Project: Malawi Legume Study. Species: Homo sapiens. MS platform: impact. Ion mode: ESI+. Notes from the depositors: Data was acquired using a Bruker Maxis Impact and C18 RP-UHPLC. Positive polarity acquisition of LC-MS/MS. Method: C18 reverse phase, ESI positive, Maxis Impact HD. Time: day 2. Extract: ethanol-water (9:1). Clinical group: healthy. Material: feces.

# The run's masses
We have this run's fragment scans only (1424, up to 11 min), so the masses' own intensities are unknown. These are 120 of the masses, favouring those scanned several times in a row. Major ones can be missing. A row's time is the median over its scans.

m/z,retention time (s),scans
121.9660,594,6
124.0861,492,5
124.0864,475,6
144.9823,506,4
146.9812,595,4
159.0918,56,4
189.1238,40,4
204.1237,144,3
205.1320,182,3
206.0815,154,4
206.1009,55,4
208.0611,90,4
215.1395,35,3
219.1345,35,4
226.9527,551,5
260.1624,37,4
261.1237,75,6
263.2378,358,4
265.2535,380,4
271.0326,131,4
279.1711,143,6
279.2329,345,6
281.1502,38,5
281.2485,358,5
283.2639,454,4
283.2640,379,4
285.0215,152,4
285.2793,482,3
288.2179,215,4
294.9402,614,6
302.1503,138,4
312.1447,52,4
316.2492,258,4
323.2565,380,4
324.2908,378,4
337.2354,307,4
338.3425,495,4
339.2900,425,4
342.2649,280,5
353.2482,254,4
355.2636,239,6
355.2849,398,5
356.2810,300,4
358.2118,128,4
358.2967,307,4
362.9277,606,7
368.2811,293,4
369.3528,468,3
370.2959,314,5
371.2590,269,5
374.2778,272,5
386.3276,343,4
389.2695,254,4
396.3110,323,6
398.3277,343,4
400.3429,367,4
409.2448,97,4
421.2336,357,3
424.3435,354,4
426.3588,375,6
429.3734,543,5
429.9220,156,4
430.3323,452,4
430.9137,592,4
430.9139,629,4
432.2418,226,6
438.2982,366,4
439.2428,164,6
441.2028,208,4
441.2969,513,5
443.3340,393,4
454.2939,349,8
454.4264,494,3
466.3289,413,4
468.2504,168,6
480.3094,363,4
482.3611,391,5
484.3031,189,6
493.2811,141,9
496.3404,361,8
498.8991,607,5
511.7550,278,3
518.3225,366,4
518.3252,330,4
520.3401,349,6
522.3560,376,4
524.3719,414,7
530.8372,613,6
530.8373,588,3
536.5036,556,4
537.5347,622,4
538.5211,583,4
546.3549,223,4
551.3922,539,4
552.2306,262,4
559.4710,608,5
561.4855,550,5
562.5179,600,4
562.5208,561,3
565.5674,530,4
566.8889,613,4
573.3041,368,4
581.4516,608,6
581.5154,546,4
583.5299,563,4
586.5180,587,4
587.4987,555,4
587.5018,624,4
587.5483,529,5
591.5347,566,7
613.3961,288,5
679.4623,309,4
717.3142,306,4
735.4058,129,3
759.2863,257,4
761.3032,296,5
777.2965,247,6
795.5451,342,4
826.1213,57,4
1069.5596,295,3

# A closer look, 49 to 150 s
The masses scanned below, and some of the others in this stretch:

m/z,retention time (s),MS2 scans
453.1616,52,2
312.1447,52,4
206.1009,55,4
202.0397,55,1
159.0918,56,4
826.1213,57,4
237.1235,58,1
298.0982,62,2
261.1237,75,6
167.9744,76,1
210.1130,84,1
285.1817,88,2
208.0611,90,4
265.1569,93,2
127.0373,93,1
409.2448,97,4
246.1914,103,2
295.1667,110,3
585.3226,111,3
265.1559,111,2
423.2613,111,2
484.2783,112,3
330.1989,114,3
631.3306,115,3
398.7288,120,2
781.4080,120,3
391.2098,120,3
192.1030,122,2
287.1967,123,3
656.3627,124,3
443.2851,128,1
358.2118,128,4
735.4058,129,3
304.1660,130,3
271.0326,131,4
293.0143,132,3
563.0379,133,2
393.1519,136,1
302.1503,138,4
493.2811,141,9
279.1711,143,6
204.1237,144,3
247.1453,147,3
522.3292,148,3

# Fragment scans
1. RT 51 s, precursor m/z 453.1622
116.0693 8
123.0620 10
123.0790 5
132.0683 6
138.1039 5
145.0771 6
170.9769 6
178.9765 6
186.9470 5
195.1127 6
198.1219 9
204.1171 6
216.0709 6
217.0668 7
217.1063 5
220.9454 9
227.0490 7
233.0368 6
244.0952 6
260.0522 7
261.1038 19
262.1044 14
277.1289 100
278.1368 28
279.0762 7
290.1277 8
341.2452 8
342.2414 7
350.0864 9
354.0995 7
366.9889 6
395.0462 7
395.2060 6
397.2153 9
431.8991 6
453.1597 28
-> C19H25N4O9+; most likely C19H24N4O9 as [M+H]+. No structure assigned. Likely class: Organooxygen compounds. A better scan would help confirm this.
Annotated peaks: 453.1597 = C19H25N4O9+ precursor; 279.0762 = C16H11N2O3+; 262.1044 = C9H16N3O6+; 260.0522 = C8H10N3O7+; 195.1127 = C10H15N2O2+; 145.0771 = C9H9N2+; 138.1039 = C7H12N3+

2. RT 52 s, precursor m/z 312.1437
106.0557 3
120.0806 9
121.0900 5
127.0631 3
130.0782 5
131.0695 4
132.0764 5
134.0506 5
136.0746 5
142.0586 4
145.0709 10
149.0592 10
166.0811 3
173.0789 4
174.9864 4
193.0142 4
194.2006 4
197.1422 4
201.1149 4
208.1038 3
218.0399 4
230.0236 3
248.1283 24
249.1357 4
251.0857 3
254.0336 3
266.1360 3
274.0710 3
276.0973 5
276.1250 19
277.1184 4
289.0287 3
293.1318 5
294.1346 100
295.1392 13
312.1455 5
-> C15H22NO6+; most likely C15H21NO6 as [M+H]+. No structure assigned.
Annotated peaks: 312.1455 = C15H22NO6+ precursor; 294.1346 = C15H20NO5+; 276.1250 = C15H18NO4+; 248.1283 = C14H18NO3+; 149.0592 = C9H9O2+; 120.0806 = C8H10N+
Candidates for C15H21NO6 [M+H]+, with the chance of each: CC1OC(O)(CNC(Cc2ccccc2)C(=O)O)C(O)C1O (in silico) (0.14); CC1OC(O)C(NC(Cc2ccccc2)C(=O)O)C(O)C1O (in silico) (0.03); other (0.83)

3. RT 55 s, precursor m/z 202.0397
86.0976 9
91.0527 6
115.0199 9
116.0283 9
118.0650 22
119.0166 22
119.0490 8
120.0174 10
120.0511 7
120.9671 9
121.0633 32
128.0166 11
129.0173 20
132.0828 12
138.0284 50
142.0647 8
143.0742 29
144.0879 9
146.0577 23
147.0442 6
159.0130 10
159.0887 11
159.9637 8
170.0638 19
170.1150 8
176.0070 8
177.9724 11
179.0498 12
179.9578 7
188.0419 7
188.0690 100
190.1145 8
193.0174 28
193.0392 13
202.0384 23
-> No formula scored well. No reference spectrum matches.

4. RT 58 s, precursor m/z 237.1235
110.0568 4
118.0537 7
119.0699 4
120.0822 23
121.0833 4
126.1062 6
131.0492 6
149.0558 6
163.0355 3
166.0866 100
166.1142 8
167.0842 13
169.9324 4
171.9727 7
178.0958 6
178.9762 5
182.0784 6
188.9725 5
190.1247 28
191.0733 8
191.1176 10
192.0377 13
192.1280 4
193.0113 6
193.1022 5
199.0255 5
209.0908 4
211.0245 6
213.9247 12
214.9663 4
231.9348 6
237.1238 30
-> C12H17N2O3+; most likely C12H16N2O3 as [M+H]+. No structure assigned. Likely class: Carboxylic acids and derivatives.
Annotated peaks: 237.1238 = C12H17N2O3+ precursor; 191.1176 = C11H15N2O+; 166.0866 = C9H12NO2+; 131.0492 = C9H7O+; 120.0822 = C8H10N+; 119.0699 = C5H11O3+
Candidates for C12H16N2O3 [M+H]+, with the chance of each: Ala-phe, CC(N)C(=O)NC(Cc1ccccc1)C(=O)O (0.22); beta-Ala-Phe, NCCC(=O)NC(Cc1ccccc1)C(=O)O (0.11); other (0.67)

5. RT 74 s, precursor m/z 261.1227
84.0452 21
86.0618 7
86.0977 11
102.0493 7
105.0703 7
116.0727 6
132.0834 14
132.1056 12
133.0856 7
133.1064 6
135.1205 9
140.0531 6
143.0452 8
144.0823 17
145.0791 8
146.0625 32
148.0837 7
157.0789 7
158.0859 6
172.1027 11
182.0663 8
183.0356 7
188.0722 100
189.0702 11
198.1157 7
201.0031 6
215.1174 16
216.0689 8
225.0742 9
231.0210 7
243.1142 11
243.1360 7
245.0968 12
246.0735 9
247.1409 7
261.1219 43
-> Ion formula probably C14H17N2O3+.
Annotated peaks: 261.1219 = C14H17N2O3+ precursor; 243.1142 = C14H15N2O2+; 215.1174 = C13H15N2O+; 188.0722 = C11H10NO2+; 144.0823 = C10H10N+; 143.0452 = C5H7N2O3+; 105.0703 = C8H9+; 86.0977 = C5H12N+; 84.0452 = C4H6NO+

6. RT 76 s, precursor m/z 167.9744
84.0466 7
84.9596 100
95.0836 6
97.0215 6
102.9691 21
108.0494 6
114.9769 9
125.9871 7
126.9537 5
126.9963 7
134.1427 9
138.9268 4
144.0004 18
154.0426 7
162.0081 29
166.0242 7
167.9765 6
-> Reads as inorganic or metal-containing ion.

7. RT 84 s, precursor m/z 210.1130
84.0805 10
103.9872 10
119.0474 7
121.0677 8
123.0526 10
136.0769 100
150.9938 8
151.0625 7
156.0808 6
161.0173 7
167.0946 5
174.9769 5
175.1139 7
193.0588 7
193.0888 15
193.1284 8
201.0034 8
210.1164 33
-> C11H16NO3+; most likely C11H15NO3 as [M+H]+. No structure assigned.
Annotated peaks: 156.0808 = C11H10N+; 136.0769 = C8H10NO+; 84.0805 = C5H10N+
Candidates for C11H15NO3 [M+H]+, with the chance of each: Tyrosine ethyl ester, CCOC(=O)C(N)Cc1ccc(O)cc1 (0.13); other (0.87)

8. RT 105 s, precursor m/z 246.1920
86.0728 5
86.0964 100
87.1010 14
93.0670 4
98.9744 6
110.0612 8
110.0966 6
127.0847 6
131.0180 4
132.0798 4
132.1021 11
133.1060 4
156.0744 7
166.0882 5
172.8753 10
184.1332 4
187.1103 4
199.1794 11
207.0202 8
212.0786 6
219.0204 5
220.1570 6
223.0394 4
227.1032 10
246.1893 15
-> No formula scored well. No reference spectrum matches.

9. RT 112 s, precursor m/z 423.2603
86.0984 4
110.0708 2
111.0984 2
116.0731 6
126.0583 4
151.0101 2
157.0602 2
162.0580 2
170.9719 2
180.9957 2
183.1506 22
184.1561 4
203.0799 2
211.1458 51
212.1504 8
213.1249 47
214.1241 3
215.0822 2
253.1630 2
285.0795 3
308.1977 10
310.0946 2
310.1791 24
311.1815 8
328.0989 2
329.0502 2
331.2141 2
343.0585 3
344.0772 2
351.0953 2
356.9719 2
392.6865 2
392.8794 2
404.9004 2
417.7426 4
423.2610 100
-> C21H35N4O5+; most likely C21H34N4O5 as [M+H]+. No structure assigned.
Annotated peaks: 423.2610 = C21H35N4O5+ precursor; 308.1977 = C16H26N3O3+; 214.1241 = C14H16NO+; 213.1249 = C10H17N2O3+; 211.1458 = C11H19N2O2+; 183.1506 = C10H19N2O+
Candidates for C21H34N4O5 [M+H]+, with the chance of each: CC(C)CC(N)C(=O)N1CCCC1C(=O)N1CCCC1C(=O)N1CCCC1C(=O)O (in silico) (0.10); CCC(C)C(N)C(=O)N1CCCC1C(=O)N1CCCC1C(=O)N1CCCC1C(=O)O (in silico) (0.09); other (0.81)

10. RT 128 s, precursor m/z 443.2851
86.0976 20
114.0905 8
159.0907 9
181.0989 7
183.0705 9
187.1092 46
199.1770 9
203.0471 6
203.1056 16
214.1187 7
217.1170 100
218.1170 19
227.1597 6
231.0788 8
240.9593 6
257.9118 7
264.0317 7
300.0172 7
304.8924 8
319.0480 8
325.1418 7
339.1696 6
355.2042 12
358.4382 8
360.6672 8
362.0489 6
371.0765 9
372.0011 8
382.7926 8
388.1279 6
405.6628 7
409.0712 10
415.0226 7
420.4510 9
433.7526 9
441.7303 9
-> Ion formula probably C21H39N4O6+. A better scan would help confirm this.

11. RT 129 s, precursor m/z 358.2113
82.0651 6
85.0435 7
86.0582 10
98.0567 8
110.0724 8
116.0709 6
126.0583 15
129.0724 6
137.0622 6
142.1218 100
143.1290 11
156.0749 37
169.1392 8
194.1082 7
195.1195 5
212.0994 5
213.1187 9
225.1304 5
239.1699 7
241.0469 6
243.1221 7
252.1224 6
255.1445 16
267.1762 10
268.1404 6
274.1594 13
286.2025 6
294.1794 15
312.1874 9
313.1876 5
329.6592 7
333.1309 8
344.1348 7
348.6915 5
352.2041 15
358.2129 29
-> By mass alone: 143.1290 C6H15N4+, 116.0709 C5H10NO2+, 82.0651 C5H8N+. No formula scored well. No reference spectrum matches.

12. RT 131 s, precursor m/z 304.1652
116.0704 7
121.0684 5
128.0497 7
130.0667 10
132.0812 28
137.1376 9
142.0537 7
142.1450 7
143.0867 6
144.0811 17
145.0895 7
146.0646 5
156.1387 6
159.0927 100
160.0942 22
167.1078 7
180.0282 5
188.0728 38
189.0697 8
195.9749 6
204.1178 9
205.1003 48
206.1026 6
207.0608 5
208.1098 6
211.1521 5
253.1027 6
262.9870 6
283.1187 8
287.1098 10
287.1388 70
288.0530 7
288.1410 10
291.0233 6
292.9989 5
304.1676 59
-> C16H22N3O3+; most likely C16H21N3O3 as [M+H]+. No structure assigned. A better scan would help confirm this.
Annotated peaks: 304.1676 = C16H22N3O3+ precursor; 287.1388 = C16H19N2O3+; 189.0697 = C15H9+; 167.1078 = C10H15O2+; 159.0927 = C10H11N2+; 156.1387 = C9H18NO+; 144.0811 = C10H10N+; 143.0867 = C11H11+; 132.0812 = C9H10N+; 130.0667 = C9H8N+; 128.0497 = C9H6N+; 116.0704 = C5H10NO2+
Candidates for C16H21N3O3 [M+H]+, with the chance of each: tryptophylvaline, CC(C)C(NC(=O)C(N)Cc1c[nH]c2ccccc12)C(=O)O (0.10); COC(=O)C(C)(C)NC(=O)C(N)Cc1c[nH]c2ccccc12 (in silico) (0.07); 2-(2-aminopentanoylamino)-3-(1H-indol-3-yl)propanoic acid, CCCC(N)C(=O)NC(Cc1c[nH]c2ccccc12)C(=O)O (0.04); other (0.79)

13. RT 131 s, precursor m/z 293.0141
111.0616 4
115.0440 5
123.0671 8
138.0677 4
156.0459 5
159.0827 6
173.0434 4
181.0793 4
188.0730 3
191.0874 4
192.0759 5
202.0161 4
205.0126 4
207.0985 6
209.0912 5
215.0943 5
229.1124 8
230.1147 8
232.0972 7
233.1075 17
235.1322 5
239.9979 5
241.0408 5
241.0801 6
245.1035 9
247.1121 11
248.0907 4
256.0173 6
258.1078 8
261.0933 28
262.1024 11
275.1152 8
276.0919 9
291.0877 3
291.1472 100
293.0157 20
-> Ion formula probably C9H10N4NaO2S2+. A better scan would help confirm this. Much of the strong signal is not assigned to this ion.

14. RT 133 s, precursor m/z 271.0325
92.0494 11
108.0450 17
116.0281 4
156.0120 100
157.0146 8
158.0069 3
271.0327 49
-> Neutral formula C9H10N4O2S2 ([M+H]+); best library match sulfamethizole, SMILES O=S(=O)(Nc1nnc(C)s1)c1ccc(N)cc1. Stereochemistry is not determined.
Annotated peaks: 271.0327 = C9H11N4O2S2+ precursor; 156.0120 = C6H6NO2S+ from *S(=O)(=O)c1ccc(N)cc1; 116.0281 = C3H6N3S+; 108.0450 = C6H6NO+; 92.0494 = C6H6N+ from *c1ccc(N)cc1

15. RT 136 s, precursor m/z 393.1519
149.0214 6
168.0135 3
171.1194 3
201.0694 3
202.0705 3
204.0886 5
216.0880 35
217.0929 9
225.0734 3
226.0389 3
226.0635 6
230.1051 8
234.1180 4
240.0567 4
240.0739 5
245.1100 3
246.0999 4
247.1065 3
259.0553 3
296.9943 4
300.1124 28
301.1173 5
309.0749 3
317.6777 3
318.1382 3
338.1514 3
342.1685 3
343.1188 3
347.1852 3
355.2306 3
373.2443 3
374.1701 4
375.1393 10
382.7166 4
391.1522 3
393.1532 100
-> Ion formula probably C16H21N6O6+. A better scan would help confirm this.

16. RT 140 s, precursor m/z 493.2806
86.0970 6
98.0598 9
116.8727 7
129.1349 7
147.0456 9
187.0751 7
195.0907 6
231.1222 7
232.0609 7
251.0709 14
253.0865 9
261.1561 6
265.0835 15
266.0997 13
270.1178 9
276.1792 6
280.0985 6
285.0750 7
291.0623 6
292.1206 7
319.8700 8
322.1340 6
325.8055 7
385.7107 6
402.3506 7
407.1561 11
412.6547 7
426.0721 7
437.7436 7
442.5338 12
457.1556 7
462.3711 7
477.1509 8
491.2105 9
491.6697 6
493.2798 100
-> Ion formula probably C28H37N4O4+. A better scan would help confirm this.

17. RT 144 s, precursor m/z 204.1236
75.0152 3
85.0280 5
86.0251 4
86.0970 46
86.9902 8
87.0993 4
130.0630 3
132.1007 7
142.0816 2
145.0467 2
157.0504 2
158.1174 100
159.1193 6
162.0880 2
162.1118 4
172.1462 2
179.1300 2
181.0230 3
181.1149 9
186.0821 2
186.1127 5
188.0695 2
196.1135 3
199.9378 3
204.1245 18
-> Ion formula C9H18NO4+; adduct and structure open. A better scan would help confirm this.
Annotated peaks: 204.1245 = C9H18NO4+ precursor; 186.1127 = C9H16NO3+; 162.1118 = C7H16NO3+; 158.1174 = C8H16NO2+; 86.0970 = C5H12N+; 85.0280 = C4H5O2+

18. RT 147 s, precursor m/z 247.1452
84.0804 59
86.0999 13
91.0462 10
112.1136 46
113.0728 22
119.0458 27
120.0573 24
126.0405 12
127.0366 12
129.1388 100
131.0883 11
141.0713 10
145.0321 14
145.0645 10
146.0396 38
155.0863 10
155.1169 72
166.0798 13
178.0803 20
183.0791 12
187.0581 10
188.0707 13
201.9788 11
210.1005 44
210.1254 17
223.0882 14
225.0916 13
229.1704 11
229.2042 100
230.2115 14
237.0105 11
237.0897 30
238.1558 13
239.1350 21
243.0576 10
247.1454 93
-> Ion formula probably C14H19N2O2+. A better scan would help confirm this. Much of the strong signal is not assigned to this ion.

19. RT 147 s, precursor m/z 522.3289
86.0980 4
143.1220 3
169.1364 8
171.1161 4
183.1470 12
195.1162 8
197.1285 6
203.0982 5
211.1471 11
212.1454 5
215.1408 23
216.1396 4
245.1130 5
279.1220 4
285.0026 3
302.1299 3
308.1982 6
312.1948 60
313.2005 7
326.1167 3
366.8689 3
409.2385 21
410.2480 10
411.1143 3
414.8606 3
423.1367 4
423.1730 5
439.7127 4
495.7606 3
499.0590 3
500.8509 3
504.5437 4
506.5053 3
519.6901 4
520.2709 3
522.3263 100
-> C26H44N5O6+; most likely C26H43N5O6 as [M+H]+. No structure assigned. A better scan would help confirm this.
Annotated peaks: 522.3263 = C26H44N5O6+ precursor; 409.2385 = C24H31N3O3+•; 308.1982 = C16H26N3O3+; 245.1130 = C10H17N2O5+; 216.1396 = C14H18NO+; 215.1408 = C10H19N2O3+; 212.1454 = C15H18N+; 197.1285 = C10H17N2O2+; 195.1162 = C15H15+; 171.1161 = C13H15+
Candidates for C26H43N5O6 [M+H]+, with the chance of each: CCC(C)C(N)C(=O)N1CCCC1C(=O)N1CCCC1C(=O)N1CCCC1C(=O)NC(C(=O)O)C(C)C (in silico) (0.08); CC(C)CC(N)C(=O)N1CCCC1C(=O)N1CCCC1C(=O)N1CCCC1C(=O)NC(C(=O)O)C(C)C (in silico) (0.07); other (0.85)

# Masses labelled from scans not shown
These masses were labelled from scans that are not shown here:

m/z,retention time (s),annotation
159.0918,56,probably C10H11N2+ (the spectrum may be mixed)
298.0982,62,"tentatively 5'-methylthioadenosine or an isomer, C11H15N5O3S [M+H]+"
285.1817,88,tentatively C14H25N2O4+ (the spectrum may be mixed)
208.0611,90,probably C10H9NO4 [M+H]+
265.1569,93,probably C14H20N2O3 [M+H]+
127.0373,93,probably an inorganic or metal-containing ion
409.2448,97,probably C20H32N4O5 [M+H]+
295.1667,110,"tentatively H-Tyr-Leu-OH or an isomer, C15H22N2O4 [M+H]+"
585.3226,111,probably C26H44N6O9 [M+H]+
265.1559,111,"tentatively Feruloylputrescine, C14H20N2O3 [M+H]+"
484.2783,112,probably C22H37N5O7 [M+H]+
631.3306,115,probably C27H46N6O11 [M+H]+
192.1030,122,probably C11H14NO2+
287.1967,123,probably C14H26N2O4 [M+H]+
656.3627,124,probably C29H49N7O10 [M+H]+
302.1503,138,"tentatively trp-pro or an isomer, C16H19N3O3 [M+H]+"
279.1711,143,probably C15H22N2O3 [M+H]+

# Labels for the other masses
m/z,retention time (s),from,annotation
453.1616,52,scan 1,probably C19H24N4O9 [M+H]+
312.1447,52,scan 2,probably C15H21NO6 [M+H]+
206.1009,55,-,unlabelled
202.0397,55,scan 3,unlabelled
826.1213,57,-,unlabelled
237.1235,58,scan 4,probably C12H16N2O3 [M+H]+
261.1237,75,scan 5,tentatively C14H17N2O3+
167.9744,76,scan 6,probably an inorganic or metal-containing ion
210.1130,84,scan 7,probably C11H15NO3 [M+H]+
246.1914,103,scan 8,unlabelled
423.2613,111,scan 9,probably C21H34N4O5 [M+H]+
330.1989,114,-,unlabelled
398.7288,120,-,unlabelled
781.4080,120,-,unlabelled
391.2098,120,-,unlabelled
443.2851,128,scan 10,tentatively C21H39N4O6+
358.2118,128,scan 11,unlabelled
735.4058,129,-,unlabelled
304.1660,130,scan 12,probably C16H21N3O3 [M+H]+
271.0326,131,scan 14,"putatively sulfamethizole, C9H10N4O2S2 [M+H]+, often an added standard"
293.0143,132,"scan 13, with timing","probably [M+Na]+ of the molecule that gives 271.0326 (putatively sulfamethizole), often an added standard"
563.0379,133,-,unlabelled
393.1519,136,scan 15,tentatively C16H21N6O6+
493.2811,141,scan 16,tentatively C28H37N4O4+
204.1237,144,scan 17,probably C9H18NO4+
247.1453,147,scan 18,tentatively C14H19N2O2+ (the spectrum may be mixed)
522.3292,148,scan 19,probably C26H43N5O6 [M+H]+

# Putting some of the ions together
- At 131 s, 2 masses probably come from one molecule, putatively sulfamethizole (C9H10N4O2S2), often an added standard: 271.0326 [M+H]+ and 293.0143 [M+Na]+.